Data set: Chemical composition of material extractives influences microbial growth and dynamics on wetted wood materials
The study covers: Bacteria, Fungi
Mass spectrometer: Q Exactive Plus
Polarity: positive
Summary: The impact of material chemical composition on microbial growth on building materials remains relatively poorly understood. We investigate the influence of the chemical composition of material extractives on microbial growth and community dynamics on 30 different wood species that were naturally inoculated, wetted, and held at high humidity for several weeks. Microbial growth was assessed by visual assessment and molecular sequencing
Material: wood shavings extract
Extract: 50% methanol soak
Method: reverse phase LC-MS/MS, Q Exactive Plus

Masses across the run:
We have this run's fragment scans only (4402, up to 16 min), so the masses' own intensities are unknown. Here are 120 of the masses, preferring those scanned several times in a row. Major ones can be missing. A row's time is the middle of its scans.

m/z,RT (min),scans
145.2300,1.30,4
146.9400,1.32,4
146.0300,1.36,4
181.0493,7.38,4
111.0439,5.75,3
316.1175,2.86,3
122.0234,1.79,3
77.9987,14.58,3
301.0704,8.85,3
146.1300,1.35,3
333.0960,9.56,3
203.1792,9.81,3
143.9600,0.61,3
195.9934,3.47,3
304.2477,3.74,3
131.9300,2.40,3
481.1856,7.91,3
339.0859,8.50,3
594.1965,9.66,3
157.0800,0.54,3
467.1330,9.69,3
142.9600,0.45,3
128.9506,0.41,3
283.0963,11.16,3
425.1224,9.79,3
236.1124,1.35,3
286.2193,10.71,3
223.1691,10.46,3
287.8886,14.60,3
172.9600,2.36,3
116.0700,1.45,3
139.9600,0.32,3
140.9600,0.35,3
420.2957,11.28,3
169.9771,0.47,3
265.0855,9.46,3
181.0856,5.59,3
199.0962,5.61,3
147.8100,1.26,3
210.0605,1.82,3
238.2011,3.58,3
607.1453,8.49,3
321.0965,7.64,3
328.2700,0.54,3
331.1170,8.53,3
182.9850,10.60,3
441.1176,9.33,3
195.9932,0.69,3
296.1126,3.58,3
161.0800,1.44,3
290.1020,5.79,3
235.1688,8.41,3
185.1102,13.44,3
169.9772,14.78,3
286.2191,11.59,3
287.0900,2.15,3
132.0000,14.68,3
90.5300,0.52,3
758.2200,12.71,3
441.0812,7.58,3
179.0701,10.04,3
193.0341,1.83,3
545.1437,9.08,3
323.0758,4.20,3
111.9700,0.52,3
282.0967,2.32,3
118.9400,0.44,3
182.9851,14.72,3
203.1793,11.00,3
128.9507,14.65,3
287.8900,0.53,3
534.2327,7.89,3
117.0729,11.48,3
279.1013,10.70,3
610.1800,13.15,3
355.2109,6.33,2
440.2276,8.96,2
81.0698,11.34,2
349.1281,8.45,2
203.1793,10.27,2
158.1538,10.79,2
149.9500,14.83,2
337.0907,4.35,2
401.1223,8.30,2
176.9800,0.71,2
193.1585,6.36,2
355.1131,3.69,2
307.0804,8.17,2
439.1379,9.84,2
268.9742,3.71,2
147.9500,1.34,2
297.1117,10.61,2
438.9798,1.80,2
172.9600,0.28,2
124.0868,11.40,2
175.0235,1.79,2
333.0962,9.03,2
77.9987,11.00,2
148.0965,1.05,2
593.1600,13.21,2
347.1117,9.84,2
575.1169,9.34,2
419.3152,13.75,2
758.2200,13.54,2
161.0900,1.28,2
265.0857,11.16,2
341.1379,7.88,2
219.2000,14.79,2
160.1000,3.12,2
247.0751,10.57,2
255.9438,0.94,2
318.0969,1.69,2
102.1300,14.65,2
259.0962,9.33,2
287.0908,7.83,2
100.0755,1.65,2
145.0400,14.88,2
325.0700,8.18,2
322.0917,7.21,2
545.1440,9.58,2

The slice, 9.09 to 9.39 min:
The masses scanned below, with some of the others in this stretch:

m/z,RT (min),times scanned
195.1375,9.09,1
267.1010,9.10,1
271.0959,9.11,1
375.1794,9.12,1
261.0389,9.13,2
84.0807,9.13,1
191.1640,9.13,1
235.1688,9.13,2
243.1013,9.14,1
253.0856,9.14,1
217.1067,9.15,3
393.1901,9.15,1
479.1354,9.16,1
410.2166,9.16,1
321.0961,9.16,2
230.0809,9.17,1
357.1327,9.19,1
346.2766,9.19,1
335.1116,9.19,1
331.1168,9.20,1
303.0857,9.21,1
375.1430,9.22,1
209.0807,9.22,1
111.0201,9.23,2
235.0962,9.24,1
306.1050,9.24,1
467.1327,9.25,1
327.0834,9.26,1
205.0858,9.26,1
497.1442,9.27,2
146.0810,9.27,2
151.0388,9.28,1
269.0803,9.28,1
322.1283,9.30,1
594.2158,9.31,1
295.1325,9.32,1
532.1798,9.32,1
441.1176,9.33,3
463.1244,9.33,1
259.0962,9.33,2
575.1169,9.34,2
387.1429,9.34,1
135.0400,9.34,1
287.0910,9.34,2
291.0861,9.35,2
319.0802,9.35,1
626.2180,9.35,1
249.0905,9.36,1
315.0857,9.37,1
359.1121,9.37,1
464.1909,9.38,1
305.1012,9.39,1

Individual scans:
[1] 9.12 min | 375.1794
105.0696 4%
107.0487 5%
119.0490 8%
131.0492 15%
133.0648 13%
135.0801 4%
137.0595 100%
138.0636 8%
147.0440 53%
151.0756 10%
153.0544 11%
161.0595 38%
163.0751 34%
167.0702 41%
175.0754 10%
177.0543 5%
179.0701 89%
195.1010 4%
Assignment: Ion formula C21H27O6+; adduct and structure open.
Fragment ions: m/z 105.0696 C8H9+; m/z 107.0487 C7H7O+; m/z 119.0490 C8H7O+; m/z 131.0492 C9H7O+; m/z 133.0648 C9H9O+; m/z 137.0595 C8H9O2+; m/z 147.0440 C9H7O2+; m/z 151.0756 C9H11O2+; m/z 153.0544 C8H9O3+; m/z 161.0595 C10H9O2+; m/z 163.0751 C10H11O2+; m/z 167.0702 C9H11O3+; m/z 175.0754 C11H11O2+; m/z 177.0543 C10H9O3+ (loss of C11H18O3); m/z 179.0701 C10H11O3+ (loss of C11H16O3); m/z 195.1010 C11H15O3+ (loss of C10H12O3)

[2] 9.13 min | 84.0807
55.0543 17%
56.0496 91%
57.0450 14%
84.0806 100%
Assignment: Ion formula C5H10N+; adduct and structure open.
Fragment ions: m/z 55.0543 C4H7+ (loss of CH3N); m/z 56.0496 C3H6N+ (loss of C2H4); m/z 84.0806 precursor
Structure candidates, most likely first: 0.07 Prolinol, OCC1CCCN1 as [M+H-H2O]+; 0.07 piperidin-3-ol, OC1CCCNC1 as [M+H-H2O]+; 0.05 Tetrahydropyridine, C1=CNCCC1 as [M+H]+; 0.81 not listed

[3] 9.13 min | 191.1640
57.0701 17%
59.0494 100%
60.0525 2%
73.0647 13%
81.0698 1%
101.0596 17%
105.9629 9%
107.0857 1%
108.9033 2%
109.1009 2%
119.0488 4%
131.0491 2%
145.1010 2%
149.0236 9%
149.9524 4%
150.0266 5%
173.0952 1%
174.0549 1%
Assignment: Likely formula C10H22O3 ([M+H]+, ion C10H23O3+). Likely class: Organooxygen compounds.
Fragment ions: m/z 57.0701 C4H9+ (loss of C6H14O3); m/z 59.0494 C3H7O+ (loss of C7H16O2); m/z 73.0647 C4H9O+ (loss of C6H14O2); m/z 101.0596 C5H9O2+
Structure candidates for C10H22O3 [M+H]+, most likely first: 0.17 1-(1-butoxypropan-2-yloxy)propan-2-ol, CCCCOCC(C)OCC(C)O; 0.03 3-(3-butoxypropoxy)propan-1-ol, CCCCOCCCOCCCO (in silico); 0.80 not listed

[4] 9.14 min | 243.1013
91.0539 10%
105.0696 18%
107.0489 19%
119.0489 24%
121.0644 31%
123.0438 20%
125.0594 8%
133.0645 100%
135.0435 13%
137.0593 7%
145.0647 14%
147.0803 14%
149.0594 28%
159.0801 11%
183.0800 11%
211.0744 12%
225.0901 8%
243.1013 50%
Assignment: Ion formula C15H15O3+; adduct and structure open.
Fragment ions: m/z 91.0539 C7H7+ (loss of C8H8O3); m/z 105.0696 C8H9+ (loss of C7H6O3); m/z 107.0489 C7H7O+ (loss of C8H8O2); m/z 119.0489 C8H7O+ (loss of C7H8O2); m/z 121.0644 C8H9O+ (loss of C7H6O2); m/z 123.0438 C7H7O2+ (loss of C8H8O); m/z 125.0594 C7H9O2+ (loss of C8H6O); m/z 133.0645 C9H9O+ (loss of C6H6O2); m/z 135.0435 C8H7O2+ (loss of C7H8O); m/z 137.0593 C8H9O2+ (loss of C7H6O); m/z 145.0647 C10H9O+ (loss of C5H6O2); m/z 147.0803 C10H11O+ (loss of C5H4O2); m/z 149.0594 C9H9O2+ (loss of C6H6O); m/z 159.0801 C11H11O+ (loss of C4H4O2); m/z 183.0800 C13H11O+ (loss of C2H4O2); m/z 211.0744 C14H11O2+ (loss of CH4O); m/z 225.0901 C15H13O2+ (loss of H2O); m/z 243.1013 precursor

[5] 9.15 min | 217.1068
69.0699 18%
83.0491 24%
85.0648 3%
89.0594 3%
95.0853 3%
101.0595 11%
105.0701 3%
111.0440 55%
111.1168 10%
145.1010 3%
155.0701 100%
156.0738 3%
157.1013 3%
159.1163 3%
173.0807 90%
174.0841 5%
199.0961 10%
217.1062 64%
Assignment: Ion formula C10H17O5+; adduct and structure open.
Fragment ions: m/z 69.0699 C5H9+ (loss of C5H8O5); m/z 83.0491 C5H7O+ (loss of C5H10O4); m/z 101.0595 C5H9O2+ (loss of C5H8O3); m/z 111.0440 C6H7O2+ (loss of C4H10O3); m/z 111.1168 C8H15+ (loss of C2H2O5); m/z 155.0701 C8H11O3+ (loss of C2H6O2); m/z 173.0807 C8H13O4+ (loss of C2H4O); m/z 199.0961 C10H15O4+ (loss of H2O); m/z 217.1062 precursor

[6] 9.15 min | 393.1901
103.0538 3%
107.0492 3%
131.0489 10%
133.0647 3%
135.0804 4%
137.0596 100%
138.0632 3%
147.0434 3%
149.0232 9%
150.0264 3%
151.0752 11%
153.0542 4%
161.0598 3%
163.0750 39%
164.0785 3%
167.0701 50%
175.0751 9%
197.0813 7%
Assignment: Likely formula C21H28O7 ([M+H]+, ion C21H29O7+). Likely class: Dibenzylbutane lignans.
Fragment ions: m/z 131.0489 C9H7O+; m/z 137.0596 C8H9O2+; m/z 149.0232 C8H5O3+; m/z 151.0752 C9H11O2+; m/z 163.0750 C10H11O2+; m/z 167.0701 C9H11O3+; m/z 175.0751 C11H11O2+; m/z 197.0813 C10H13O4+ (loss of C11H16O3)
Structure candidates for C21H28O7 [M+H]+, most likely first: 0.44 COc1cc(CC(CO)C(CO)Cc2cc(OC)c(O)c(OC)c2)ccc1O; 0.56 not listed

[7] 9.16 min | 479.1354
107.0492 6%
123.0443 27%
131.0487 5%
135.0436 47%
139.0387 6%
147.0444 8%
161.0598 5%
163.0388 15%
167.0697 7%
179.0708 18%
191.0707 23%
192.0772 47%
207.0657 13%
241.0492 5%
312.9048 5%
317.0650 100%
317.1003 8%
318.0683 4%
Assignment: Ion formula probably C26H23O9+. This ion alone may not settle the call.
Fragment ions: m/z 107.0492 C7H7O+; m/z 123.0443 C7H7O2+; m/z 131.0487 C9H7O+; m/z 135.0436 C8H7O2+; m/z 139.0387 C7H7O3+; m/z 147.0444 C9H7O2+; m/z 161.0598 C10H9O2+; m/z 163.0388 C9H7O3+; m/z 167.0697 C9H11O3+; m/z 179.0708 C10H11O3+; m/z 191.0707 C11H11O3+; m/z 192.0772 C11H12O3+•; m/z 207.0657 C11H11O4+; m/z 241.0492 C14H9O4+; m/z 317.0650 C16H13O7+ (loss of C10H10O2)

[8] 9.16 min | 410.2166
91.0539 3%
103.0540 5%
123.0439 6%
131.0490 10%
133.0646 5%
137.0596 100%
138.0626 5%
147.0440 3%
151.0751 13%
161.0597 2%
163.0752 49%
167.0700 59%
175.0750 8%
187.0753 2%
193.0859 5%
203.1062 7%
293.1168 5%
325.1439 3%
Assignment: Comes out with scan 6, and the two masses fit one molecule, C21H28O7, as [M+H]+ there and [M+NH4]+ here. The ion is then C21H32NO7+.
Fragment ions: m/z 103.0540 C8H7+; m/z 123.0439 C7H7O2+; m/z 131.0490 C9H7O+; m/z 133.0646 C9H9O+; m/z 137.0596 C8H9O2+; m/z 151.0751 C9H11O2+; m/z 163.0752 C10H11O2+; m/z 167.0700 C9H11O3+; m/z 175.0750 C11H11O2+; m/z 193.0859 C11H13O3+; m/z 203.1062 C13H15O2+; m/z 293.1168 C19H17O3+
Structure candidates for C21H28O7 [M+NH4]+, most likely first: 0.43 COc1cc(CC(CO)C(CO)Cc2cc(OC)c(O)c(OC)c2)ccc1O; 0.57 not listed

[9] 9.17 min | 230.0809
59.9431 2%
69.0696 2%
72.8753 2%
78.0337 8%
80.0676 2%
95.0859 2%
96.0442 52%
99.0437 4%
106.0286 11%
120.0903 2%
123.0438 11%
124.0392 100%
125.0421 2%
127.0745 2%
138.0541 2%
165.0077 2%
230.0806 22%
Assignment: Likely formula C13H11NO3 ([M+H]+, ion C13H12NO3+).
Fragment ions: m/z 78.0337 C5H4N+ (loss of C8H8O3); m/z 96.0442 C5H6NO+ (loss of C8H6O2); m/z 106.0286 C6H4NO+ (loss of C7H8O2); m/z 123.0438 C7H7O2+ (loss of C6H5NO); m/z 124.0392 C6H6NO2+ (loss of C7H6O); m/z 230.0806 precursor
Structure candidates for C13H11NO3 [M+H]+, most likely first: 0.19 (4-methoxyphenyl) pyridine-2-carboxylate, COc1ccc(OC(=O)c2ccccn2)cc1; 0.04 (2-methoxyphenyl) pyridine-2-carboxylate, COc1ccccc1OC(=O)c1ccccn1; 0.77 not listed

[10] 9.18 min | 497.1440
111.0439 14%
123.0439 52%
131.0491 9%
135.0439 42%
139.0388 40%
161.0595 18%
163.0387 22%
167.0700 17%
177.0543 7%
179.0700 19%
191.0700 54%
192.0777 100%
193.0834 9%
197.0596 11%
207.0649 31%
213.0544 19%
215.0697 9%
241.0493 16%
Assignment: Likely formula C26H24O10 ([M+H]+, ion C26H25O10+).
Fragment ions: m/z 111.0439 C6H7O2+; m/z 123.0439 C7H7O2+; m/z 131.0491 C9H7O+; m/z 135.0439 C8H7O2+; m/z 139.0388 C7H7O3+; m/z 161.0595 C10H9O2+; m/z 163.0387 C9H7O3+; m/z 167.0700 C9H11O3+; m/z 177.0543 C10H9O3+; m/z 179.0700 C10H11O3+; m/z 191.0700 C11H11O3+; m/z 192.0777 C11H12O3+•; m/z 197.0596 C13H9O2+; m/z 207.0649 C11H11O4+; m/z 213.0544 C13H9O3+; m/z 215.0697 C13H11O3+; m/z 241.0493 C14H9O4+

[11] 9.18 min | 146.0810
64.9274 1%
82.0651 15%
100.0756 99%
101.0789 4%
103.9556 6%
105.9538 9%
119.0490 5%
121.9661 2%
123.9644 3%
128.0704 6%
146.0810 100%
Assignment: Likely formula C6H11NO3 ([M+H]+, ion C6H12NO3+). Likely class: Carboxylic acids and derivatives.
Fragment ions: m/z 82.0651 C5H8N+ (loss of CH2O2 + H2O); m/z 100.0756 C5H10NO+ (loss of CH2O2); m/z 128.0704 C6H10NO2+ (loss of H2O); m/z 146.0810 precursor
Structure candidates for C6H11NO3 [M+H]+, most likely first: 0.05 CN1CC(O)CC1C(=O)O; 0.05 O=C(O)C1CCC(O)CN1; 0.03 O=C(O)C1CC(O)CCN1; 0.87 not listed

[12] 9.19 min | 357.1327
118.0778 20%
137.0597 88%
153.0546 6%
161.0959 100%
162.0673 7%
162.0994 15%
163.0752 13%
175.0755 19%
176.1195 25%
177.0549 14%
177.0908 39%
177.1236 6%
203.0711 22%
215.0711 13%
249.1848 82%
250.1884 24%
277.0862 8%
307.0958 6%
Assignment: Ion formula C20H21O6+; adduct and structure open. Possibly formed in the source.
Fragment ions: m/z 118.0778 C9H10+•; m/z 137.0597 C8H9O2+; m/z 153.0546 C8H9O3+; m/z 161.0959 C11H13O+ (loss of C9H8O5); m/z 163.0752 C10H11O2+ (loss of C10H10O4); m/z 175.0755 C11H11O2+ (loss of C9H10O4); m/z 176.1195 C12H16O+•; m/z 177.0549 C10H9O3+ (loss of C10H12O3); m/z 177.0908 C11H13O2+ (loss of C9H8O4); m/z 277.0862 C18H13O3+; m/z 307.0958 C19H15O4+

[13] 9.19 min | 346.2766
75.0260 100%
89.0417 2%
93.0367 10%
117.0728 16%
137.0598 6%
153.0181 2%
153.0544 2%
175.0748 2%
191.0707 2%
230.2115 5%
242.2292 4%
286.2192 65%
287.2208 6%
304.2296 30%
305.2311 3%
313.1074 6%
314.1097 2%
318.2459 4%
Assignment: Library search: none. Formula candidates: C19H40NO2S+ 0.14. Precursor loses C3H6 to 304.2296. Small ions: 137.0598 C8H9O2+.

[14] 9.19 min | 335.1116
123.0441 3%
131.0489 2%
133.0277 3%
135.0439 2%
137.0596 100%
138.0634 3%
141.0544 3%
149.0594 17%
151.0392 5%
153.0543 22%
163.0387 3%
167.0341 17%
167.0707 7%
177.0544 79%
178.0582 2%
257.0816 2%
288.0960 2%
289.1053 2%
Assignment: Likely formula C17H18O7 ([M+H]+, ion C17H19O7+).
Fragment ions: m/z 137.0596 C8H9O2+ (loss of C9H10O5); m/z 149.0594 C9H9O2+ (loss of C8H10O5); m/z 151.0392 C8H7O3+ (loss of C9H12O4); m/z 153.0543 C8H9O3+ (loss of C9H10O4); m/z 167.0341 C8H7O4+ (loss of C9H12O3); m/z 167.0707 C9H11O3+ (loss of C8H8O4); m/z 177.0544 C10H9O3+ (loss of C7H10O4)

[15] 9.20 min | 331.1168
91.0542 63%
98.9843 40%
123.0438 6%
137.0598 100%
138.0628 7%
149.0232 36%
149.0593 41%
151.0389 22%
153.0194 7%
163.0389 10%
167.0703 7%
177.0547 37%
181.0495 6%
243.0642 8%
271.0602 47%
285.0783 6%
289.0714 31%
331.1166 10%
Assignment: Ion formula C18H19O6+; adduct and structure open.
Fragment ions: m/z 91.0542 C7H7+; m/z 123.0438 C7H7O2+; m/z 137.0598 C8H9O2+ (loss of C10H10O4); m/z 149.0232 C8H5O3+ (loss of C10H14O3); m/z 149.0593 C9H9O2+ (loss of C9H10O4); m/z 151.0389 C8H7O3+ (loss of C10H12O3); m/z 163.0389 C9H7O3+ (loss of C9H12O3); m/z 167.0703 C9H11O3+ (loss of C9H8O3); m/z 177.0547 C10H9O3+ (loss of C8H10O3); m/z 181.0495 C9H9O4+ (loss of C9H10O2); m/z 243.0642 C14H11O4+ (loss of C4H8O2); m/z 271.0602 C15H11O5+ (loss of C3H8O); m/z 289.0714 C15H13O6+ (loss of C3H6); m/z 331.1166 precursor
Structure candidates for C18H18O6 [M+H]+, most likely first: 0.12 COc1cc(C=CC(=O)OCCc2ccc(O)c(O)c2)ccc1O; 0.08 Melilotocarpan C, COc1ccc2c(c1O)OCC1c3ccc(OC)c(OC)c3OC21; 0.05 Ficusal, COc1cc(C2Oc3c(OC)cc(C=O)cc3C2CO)ccc1O; 0.75 not listed

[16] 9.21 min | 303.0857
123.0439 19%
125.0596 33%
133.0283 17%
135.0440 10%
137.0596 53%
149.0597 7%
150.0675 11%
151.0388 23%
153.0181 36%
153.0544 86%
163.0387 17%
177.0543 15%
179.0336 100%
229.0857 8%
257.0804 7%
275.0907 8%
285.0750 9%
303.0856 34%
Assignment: Ion formula C16H15O6+; adduct and structure open.
Fragment ions: m/z 123.0439 C7H7O2+ (loss of C9H8O4); m/z 125.0596 C7H9O2+ (loss of C9H6O4); m/z 133.0283 C8H5O2+ (loss of C8H10O4); m/z 135.0440 C8H7O2+ (loss of C8H8O4); m/z 137.0596 C8H9O2+ (loss of C8H6O4); m/z 149.0597 C9H9O2+ (loss of C7H6O4); m/z 150.0675 C9H10O2+•; m/z 151.0388 C8H7O3+ (loss of C8H8O3); m/z 153.0181 C7H5O4+ (loss of C9H10O2); m/z 153.0544 C8H9O3+ (loss of C8H6O3); m/z 163.0387 C9H7O3+ (loss of C7H8O3); m/z 177.0543 C10H9O3+ (loss of C6H6O3); m/z 179.0336 C9H7O4+ (loss of C7H8O2); m/z 229.0857 C14H13O3+ (loss of C2H2O3); m/z 257.0804 C15H13O4+ (loss of CH2O2); m/z 275.0907 C15H15O5+ (loss of CO); m/z 285.0750 C16H13O5+ (loss of H2O); m/z 303.0856 precursor

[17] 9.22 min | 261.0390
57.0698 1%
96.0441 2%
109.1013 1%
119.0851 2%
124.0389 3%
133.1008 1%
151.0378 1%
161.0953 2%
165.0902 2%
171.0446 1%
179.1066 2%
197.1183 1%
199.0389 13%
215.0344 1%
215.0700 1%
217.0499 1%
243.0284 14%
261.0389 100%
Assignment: Likely formula C13H8O6 ([M+H]+, ion C13H9O6+).
Fragment ions: m/z 171.0446 C11H7O2+ (loss of C2H2O4); m/z 199.0389 C12H7O3+ (loss of CH2O3); m/z 215.0344 C12H7O4+ (loss of CH2O2); m/z 217.0499 C12H9O4+ (loss of CO2); m/z 243.0284 C13H7O5+ (loss of H2O); m/z 261.0389 precursor

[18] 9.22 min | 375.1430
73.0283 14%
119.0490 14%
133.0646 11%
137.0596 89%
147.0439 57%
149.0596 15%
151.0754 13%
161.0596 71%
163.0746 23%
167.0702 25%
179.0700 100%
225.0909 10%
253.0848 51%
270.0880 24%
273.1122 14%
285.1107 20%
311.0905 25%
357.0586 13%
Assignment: Ion formula C20H23O7+; adduct and structure open.
Fragment ions: m/z 73.0283 C3H5O2+; m/z 119.0490 C8H7O+; m/z 133.0646 C9H9O+; m/z 137.0596 C8H9O2+; m/z 147.0439 C9H7O2+; m/z 149.0596 C9H9O2+; m/z 151.0754 C9H11O2+; m/z 161.0596 C10H9O2+; m/z 163.0746 C10H11O2+; m/z 167.0702 C9H11O3+; m/z 179.0700 C10H11O3+ (loss of C10H12O4); m/z 225.0909 C15H13O2+ (loss of C5H10O5); m/z 253.0848 C16H13O3+ (loss of C4H10O4); m/z 270.0880 C16H14O4+•; m/z 273.1122 C16H17O4+ (loss of C4H6O3); m/z 285.1107 C17H17O4+ (loss of C3H6O3); m/z 311.0905 C18H15O5+
Structure candidates for C20H22O7 [M+H]+, most likely first: 0.18 COc1cc(C2Oc3c(OC)cc(C(=O)CCO)cc3C2CO)ccc1O; 0.03 COc1cc(C2Oc3cc(C=CCO)cc(OC)c3OC2CO)ccc1O; 0.79 not listed

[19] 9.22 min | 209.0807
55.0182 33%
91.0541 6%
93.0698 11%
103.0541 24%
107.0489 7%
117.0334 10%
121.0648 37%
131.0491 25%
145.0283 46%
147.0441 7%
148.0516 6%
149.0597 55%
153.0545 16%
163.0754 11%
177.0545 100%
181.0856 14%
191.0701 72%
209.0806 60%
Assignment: Neutral formula C11H12O4 ([M+H]+); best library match Sinapaldehyde, SMILES COc1cc(C=CC=O)cc(OC)c1O. Compound class: Benzenoids > Phenols.
Fragment ions: m/z 55.0182 C3H3O+ (loss of C8H10O3); m/z 91.0541 C7H7+ benzyl/tropylium; m/z 93.0698 C7H9+ (loss of C4H4O4); m/z 103.0541 C8H7+ (loss of C3H6O4); m/z 107.0489 C7H7O+ (loss of C4H6O3); m/z 117.0334 C8H5O+ (loss of C3H8O3); m/z 121.0648 C8H9O+ (loss of C3H4O3); m/z 131.0491 C9H7O+ (loss of C2H6O3); m/z 145.0283 C9H5O2+; m/z 147.0441 C9H7O2+ coumaroyl acylium; m/z 149.0597 C9H9O2+ (loss of C2H4O2); m/z 153.0545 C8H9O3+ from *c1cc(OC)c(O)c(OC)c1; m/z 177.0545 C10H9O3+ feruloyl acylium; m/z 191.0701 C11H11O3+ (loss of H2O); m/z 209.0806 precursor

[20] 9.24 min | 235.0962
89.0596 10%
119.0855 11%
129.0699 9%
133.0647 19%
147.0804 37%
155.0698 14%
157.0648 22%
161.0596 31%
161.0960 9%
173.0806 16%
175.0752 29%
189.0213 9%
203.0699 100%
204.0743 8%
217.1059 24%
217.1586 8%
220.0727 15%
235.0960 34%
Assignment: Ion formula C13H15O4+; adduct and structure open.
Fragment ions: m/z 89.0596 C4H9O2+ (loss of C9H6O2); m/z 119.0855 C9H11+ (loss of C4H4O4); m/z 129.0699 C10H9+ (loss of C3H6O4); m/z 133.0647 C9H9O+ (loss of C4H6O3); m/z 147.0804 C10H11O+ (loss of C3H4O3); m/z 155.0698 C8H11O3+ (loss of C5H4O); m/z 157.0648 C11H9O+ (loss of C2H6O3); m/z 161.0596 C10H9O2+ (loss of C3H6O2); m/z 161.0960 C11H13O+ (loss of C2H2O3); m/z 175.0752 C11H11O2+ (loss of C2H4O2); m/z 203.0699 C12H11O3+ (loss of CH4O); m/z 220.0727 C12H12O4+•; m/z 235.0960 precursor

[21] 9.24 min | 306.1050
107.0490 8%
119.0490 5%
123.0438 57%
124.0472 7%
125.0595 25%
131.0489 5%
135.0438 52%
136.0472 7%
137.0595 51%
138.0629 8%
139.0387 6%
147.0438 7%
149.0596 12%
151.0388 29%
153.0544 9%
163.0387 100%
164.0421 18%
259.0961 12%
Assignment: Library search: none. No formula scored well. Small ions: 153.0544 C8H9O3+, 139.0387 C7H7O3+, 125.0595 C7H9O2+, 123.0438 C7H7O2+, 107.0490 C7H7O+.

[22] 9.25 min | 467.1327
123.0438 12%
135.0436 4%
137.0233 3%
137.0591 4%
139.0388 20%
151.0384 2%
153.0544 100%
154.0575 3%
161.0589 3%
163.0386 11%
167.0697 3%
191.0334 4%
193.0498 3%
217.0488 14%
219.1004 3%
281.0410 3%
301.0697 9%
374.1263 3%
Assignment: Ion formula C25H23O9+; adduct and structure open.
Fragment ions: m/z 123.0438 C7H7O2+; m/z 137.0591 C8H9O2+; m/z 139.0388 C7H7O3+; m/z 153.0544 C8H9O3+; m/z 163.0386 C9H7O3+; m/z 217.0488 C12H9O4+; m/z 301.0697 C16H13O6+ (loss of C9H10O3)

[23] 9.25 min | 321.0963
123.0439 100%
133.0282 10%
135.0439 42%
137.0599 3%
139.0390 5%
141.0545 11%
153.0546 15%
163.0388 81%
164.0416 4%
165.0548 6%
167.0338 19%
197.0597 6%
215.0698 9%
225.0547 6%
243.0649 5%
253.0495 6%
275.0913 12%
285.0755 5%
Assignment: Ion formula C16H17O7+; adduct and structure open.
Fragment ions: m/z 123.0439 C7H7O2+ (loss of C9H10O5); m/z 133.0282 C8H5O2+ (loss of C8H12O5); m/z 135.0439 C8H7O2+ (loss of C8H10O5); m/z 139.0390 C7H7O3+ (loss of C9H10O4); m/z 141.0545 C7H9O3+ (loss of C9H8O4); m/z 153.0546 C8H9O3+ (loss of C8H8O4); m/z 163.0388 C9H7O3+ (loss of C7H10O4); m/z 165.0548 C9H9O3+ (loss of C7H8O4); m/z 167.0338 C8H7O4+ (loss of C8H10O3); m/z 197.0597 C13H9O2+ (loss of C3H8O5); m/z 215.0698 C13H11O3+ (loss of C3H6O4); m/z 225.0547 C14H9O3+; m/z 243.0649 C14H11O4+ (loss of C2H6O3); m/z 253.0495 C15H9O4+; m/z 275.0913 C15H15O5+ (loss of CH2O2); m/z 285.0755 C16H13O5+ (loss of 2 H2O)

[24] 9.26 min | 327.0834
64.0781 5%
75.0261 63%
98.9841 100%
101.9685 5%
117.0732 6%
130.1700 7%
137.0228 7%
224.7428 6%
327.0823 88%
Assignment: Likely formula C16H16O6 ([M+Na]+, ion C16H16NaO6+). This ion alone may not settle the call.
Fragment ions: m/z 137.0228 C7H5O3+ (loss of C9H11NaO3); m/z 327.0823 precursor

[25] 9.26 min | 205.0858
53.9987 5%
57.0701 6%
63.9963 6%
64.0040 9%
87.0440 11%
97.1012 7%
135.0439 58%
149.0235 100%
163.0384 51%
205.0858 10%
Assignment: Ion formula C12H13O3+; adduct and structure open. Likely class: Benzene and substituted derivatives.
Fragment ions: m/z 57.0701 C4H9+ (loss of C8H4O3); m/z 87.0440 C4H7O2+ (loss of C8H6O); m/z 135.0439 C8H7O2+ (loss of C4H6O); m/z 149.0235 C8H5O3+ (loss of C4H8); m/z 163.0384 C9H7O3+ (loss of C3H6); m/z 205.0858 precursor

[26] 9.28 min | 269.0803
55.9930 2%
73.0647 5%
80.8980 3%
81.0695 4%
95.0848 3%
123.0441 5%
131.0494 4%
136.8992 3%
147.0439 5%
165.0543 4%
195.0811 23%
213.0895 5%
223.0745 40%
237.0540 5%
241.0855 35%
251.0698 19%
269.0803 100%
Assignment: Ion formula C16H13O4+; adduct and structure open.
Fragment ions: m/z 123.0441 C7H7O2+ (loss of C9H6O2); m/z 131.0494 C9H7O+ (loss of C7H6O3); m/z 147.0439 C9H7O2+ (loss of C7H6O2); m/z 165.0543 C9H9O3+ (loss of C7H4O); m/z 195.0811 C14H11O+ (loss of C2H2O3); m/z 223.0745 C15H11O2+ (loss of CH2O2); m/z 237.0540 C15H9O3+ (loss of CH4O); m/z 241.0855 C15H13O3+ (loss of CO); m/z 251.0698 C16H11O3+ (loss of H2O); m/z 269.0803 precursor

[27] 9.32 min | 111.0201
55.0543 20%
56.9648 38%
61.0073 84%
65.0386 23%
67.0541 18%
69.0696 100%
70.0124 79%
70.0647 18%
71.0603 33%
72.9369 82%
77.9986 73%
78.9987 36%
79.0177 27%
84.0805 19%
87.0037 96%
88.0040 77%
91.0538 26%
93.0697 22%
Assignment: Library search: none. No formula scored well.

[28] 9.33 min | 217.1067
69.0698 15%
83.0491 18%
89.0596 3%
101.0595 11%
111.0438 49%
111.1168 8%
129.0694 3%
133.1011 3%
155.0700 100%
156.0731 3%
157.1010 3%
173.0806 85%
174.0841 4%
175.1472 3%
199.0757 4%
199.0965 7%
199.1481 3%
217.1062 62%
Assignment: Ion formula C10H17O5+; adduct and structure open.
Fragment ions: m/z 69.0698 C5H9+ (loss of C5H8O5); m/z 83.0491 C5H7O+ (loss of C5H10O4); m/z 101.0595 C5H9O2+ (loss of C5H8O3); m/z 111.0438 C6H7O2+ (loss of C4H10O3); m/z 111.1168 C8H15+ (loss of C2H2O5); m/z 155.0700 C8H11O3+ (loss of C2H6O2); m/z 173.0806 C8H13O4+ (loss of C2H4O); m/z 199.0965 C10H15O4+ (loss of H2O); m/z 217.1062 precursor

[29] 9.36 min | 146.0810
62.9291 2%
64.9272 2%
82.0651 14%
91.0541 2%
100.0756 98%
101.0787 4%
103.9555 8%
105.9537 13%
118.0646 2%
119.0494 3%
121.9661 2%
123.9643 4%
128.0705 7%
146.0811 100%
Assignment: Likely formula C6H11NO3 ([M+H]+, ion C6H12NO3+). Likely class: Carboxylic acids and derivatives.
Fragment ions: m/z 82.0651 C5H8N+ (loss of CH2O2 + H2O); m/z 100.0756 C5H10NO+ (loss of CH2O2); m/z 128.0705 C6H10NO2+ (loss of H2O); m/z 146.0811 precursor
Structure candidates for C6H11NO3 [M+H]+, most likely first: 0.05 CN1CC(O)CC1C(=O)O; 0.05 O=C(O)C1CCC(O)CN1; 0.03 O=C(O)C1CC(O)CCN1; 0.87 not listed

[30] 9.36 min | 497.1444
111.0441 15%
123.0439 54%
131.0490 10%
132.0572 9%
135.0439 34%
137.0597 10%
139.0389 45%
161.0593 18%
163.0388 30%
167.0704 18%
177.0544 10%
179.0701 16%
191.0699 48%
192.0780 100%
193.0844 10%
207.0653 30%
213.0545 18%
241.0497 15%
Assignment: Ion formula C26H25O10+; adduct and structure open.
Fragment ions: m/z 111.0441 C6H7O2+; m/z 123.0439 C7H7O2+; m/z 131.0490 C9H7O+; m/z 135.0439 C8H7O2+; m/z 137.0597 C8H9O2+; m/z 139.0389 C7H7O3+; m/z 161.0593 C10H9O2+; m/z 163.0388 C9H7O3+; m/z 167.0704 C9H11O3+; m/z 177.0544 C10H9O3+; m/z 179.0701 C10H11O3+; m/z 191.0699 C11H11O3+; m/z 192.0780 C11H12O3+•; m/z 207.0653 C11H11O4+; m/z 213.0545 C13H9O3+; m/z 241.0497 C14H9O4+

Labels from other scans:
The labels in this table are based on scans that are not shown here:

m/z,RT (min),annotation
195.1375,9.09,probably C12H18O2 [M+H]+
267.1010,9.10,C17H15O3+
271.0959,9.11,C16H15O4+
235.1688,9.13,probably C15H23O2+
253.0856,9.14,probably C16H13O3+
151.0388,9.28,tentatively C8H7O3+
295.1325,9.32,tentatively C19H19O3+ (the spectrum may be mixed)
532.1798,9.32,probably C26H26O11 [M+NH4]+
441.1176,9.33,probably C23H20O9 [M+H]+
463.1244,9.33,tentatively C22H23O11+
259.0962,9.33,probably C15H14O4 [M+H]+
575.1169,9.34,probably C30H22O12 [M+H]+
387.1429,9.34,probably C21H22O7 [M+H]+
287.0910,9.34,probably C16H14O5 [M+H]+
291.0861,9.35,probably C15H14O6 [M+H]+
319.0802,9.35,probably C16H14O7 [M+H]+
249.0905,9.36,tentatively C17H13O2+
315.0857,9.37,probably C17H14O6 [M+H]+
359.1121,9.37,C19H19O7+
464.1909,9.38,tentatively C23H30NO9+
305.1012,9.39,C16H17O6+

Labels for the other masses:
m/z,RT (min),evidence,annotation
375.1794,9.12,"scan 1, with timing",probably [M+H-H2O]+ of the molecule that gives 393.1901 (C21H28O7)
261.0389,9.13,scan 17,probably C13H8O6 [M+H]+
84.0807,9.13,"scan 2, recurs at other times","C5H10N+ (perhaps background, or a peak's tail)"
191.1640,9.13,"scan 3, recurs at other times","probably C10H22O3 [M+H]+ (perhaps background, or a peak's tail)"
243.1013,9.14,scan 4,C15H15O3+
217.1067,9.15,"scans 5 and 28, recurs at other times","C10H17O5+ (perhaps background, or a peak's tail)"
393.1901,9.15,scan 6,probably C21H28O7 [M+H]+
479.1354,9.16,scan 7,tentatively C26H23O9+
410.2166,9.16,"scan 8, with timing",probably [M+NH4]+ of the molecule that gives 393.1901 (C21H28O7)
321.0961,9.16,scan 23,C16H17O7+
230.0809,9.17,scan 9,probably C13H11NO3 [M+H]+
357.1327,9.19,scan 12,C20H21O6+
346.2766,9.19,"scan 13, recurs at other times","unknown (perhaps background, or a peak's tail)"
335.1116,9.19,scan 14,probably C17H18O7 [M+H]+
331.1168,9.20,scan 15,C18H19O6+
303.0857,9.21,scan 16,C16H15O6+
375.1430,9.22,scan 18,C20H23O7+
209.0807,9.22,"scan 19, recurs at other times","putatively Sinapaldehyde, C11H12O4 [M+H]+ (perhaps background, or a peak's tail)"
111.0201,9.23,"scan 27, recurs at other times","unknown (perhaps background, or a peak's tail)"
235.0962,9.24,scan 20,C13H15O4+
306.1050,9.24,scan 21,unknown
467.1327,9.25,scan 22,C25H23O9+
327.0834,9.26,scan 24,probably C16H16O6 [M+Na]+
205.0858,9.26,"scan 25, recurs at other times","C12H13O3+ (perhaps background, or a peak's tail)"
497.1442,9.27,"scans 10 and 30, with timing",probably [M+H-H2O]+ of the molecule that gives 532.1798 (C26H26O11)
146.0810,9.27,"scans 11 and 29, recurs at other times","probably C6H11NO3 [M+H]+ (perhaps background, or a peak's tail)"
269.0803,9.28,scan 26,C16H13O4+
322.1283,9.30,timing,probably [M+NH4]+ of the molecule that gives 327.0834 (C16H16O6)
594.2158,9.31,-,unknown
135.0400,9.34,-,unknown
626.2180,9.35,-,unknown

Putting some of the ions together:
- At 9.15 min, 3 masses probably come from one molecule, C21H28O7: 393.1901 [M+H]+, 410.2166 [M+NH4]+ and 375.1794 [M+H-H2O]+.
- At 9.26 min, 2 masses probably come from one molecule, C16H16O6: 327.0834 [M+Na]+ and 322.1283 [M+NH4]+.
- At 9.32 min, 2 masses probably come from one molecule, C26H26O11: 532.1798 [M+NH4]+ and 497.1442 [M+H-H2O]+.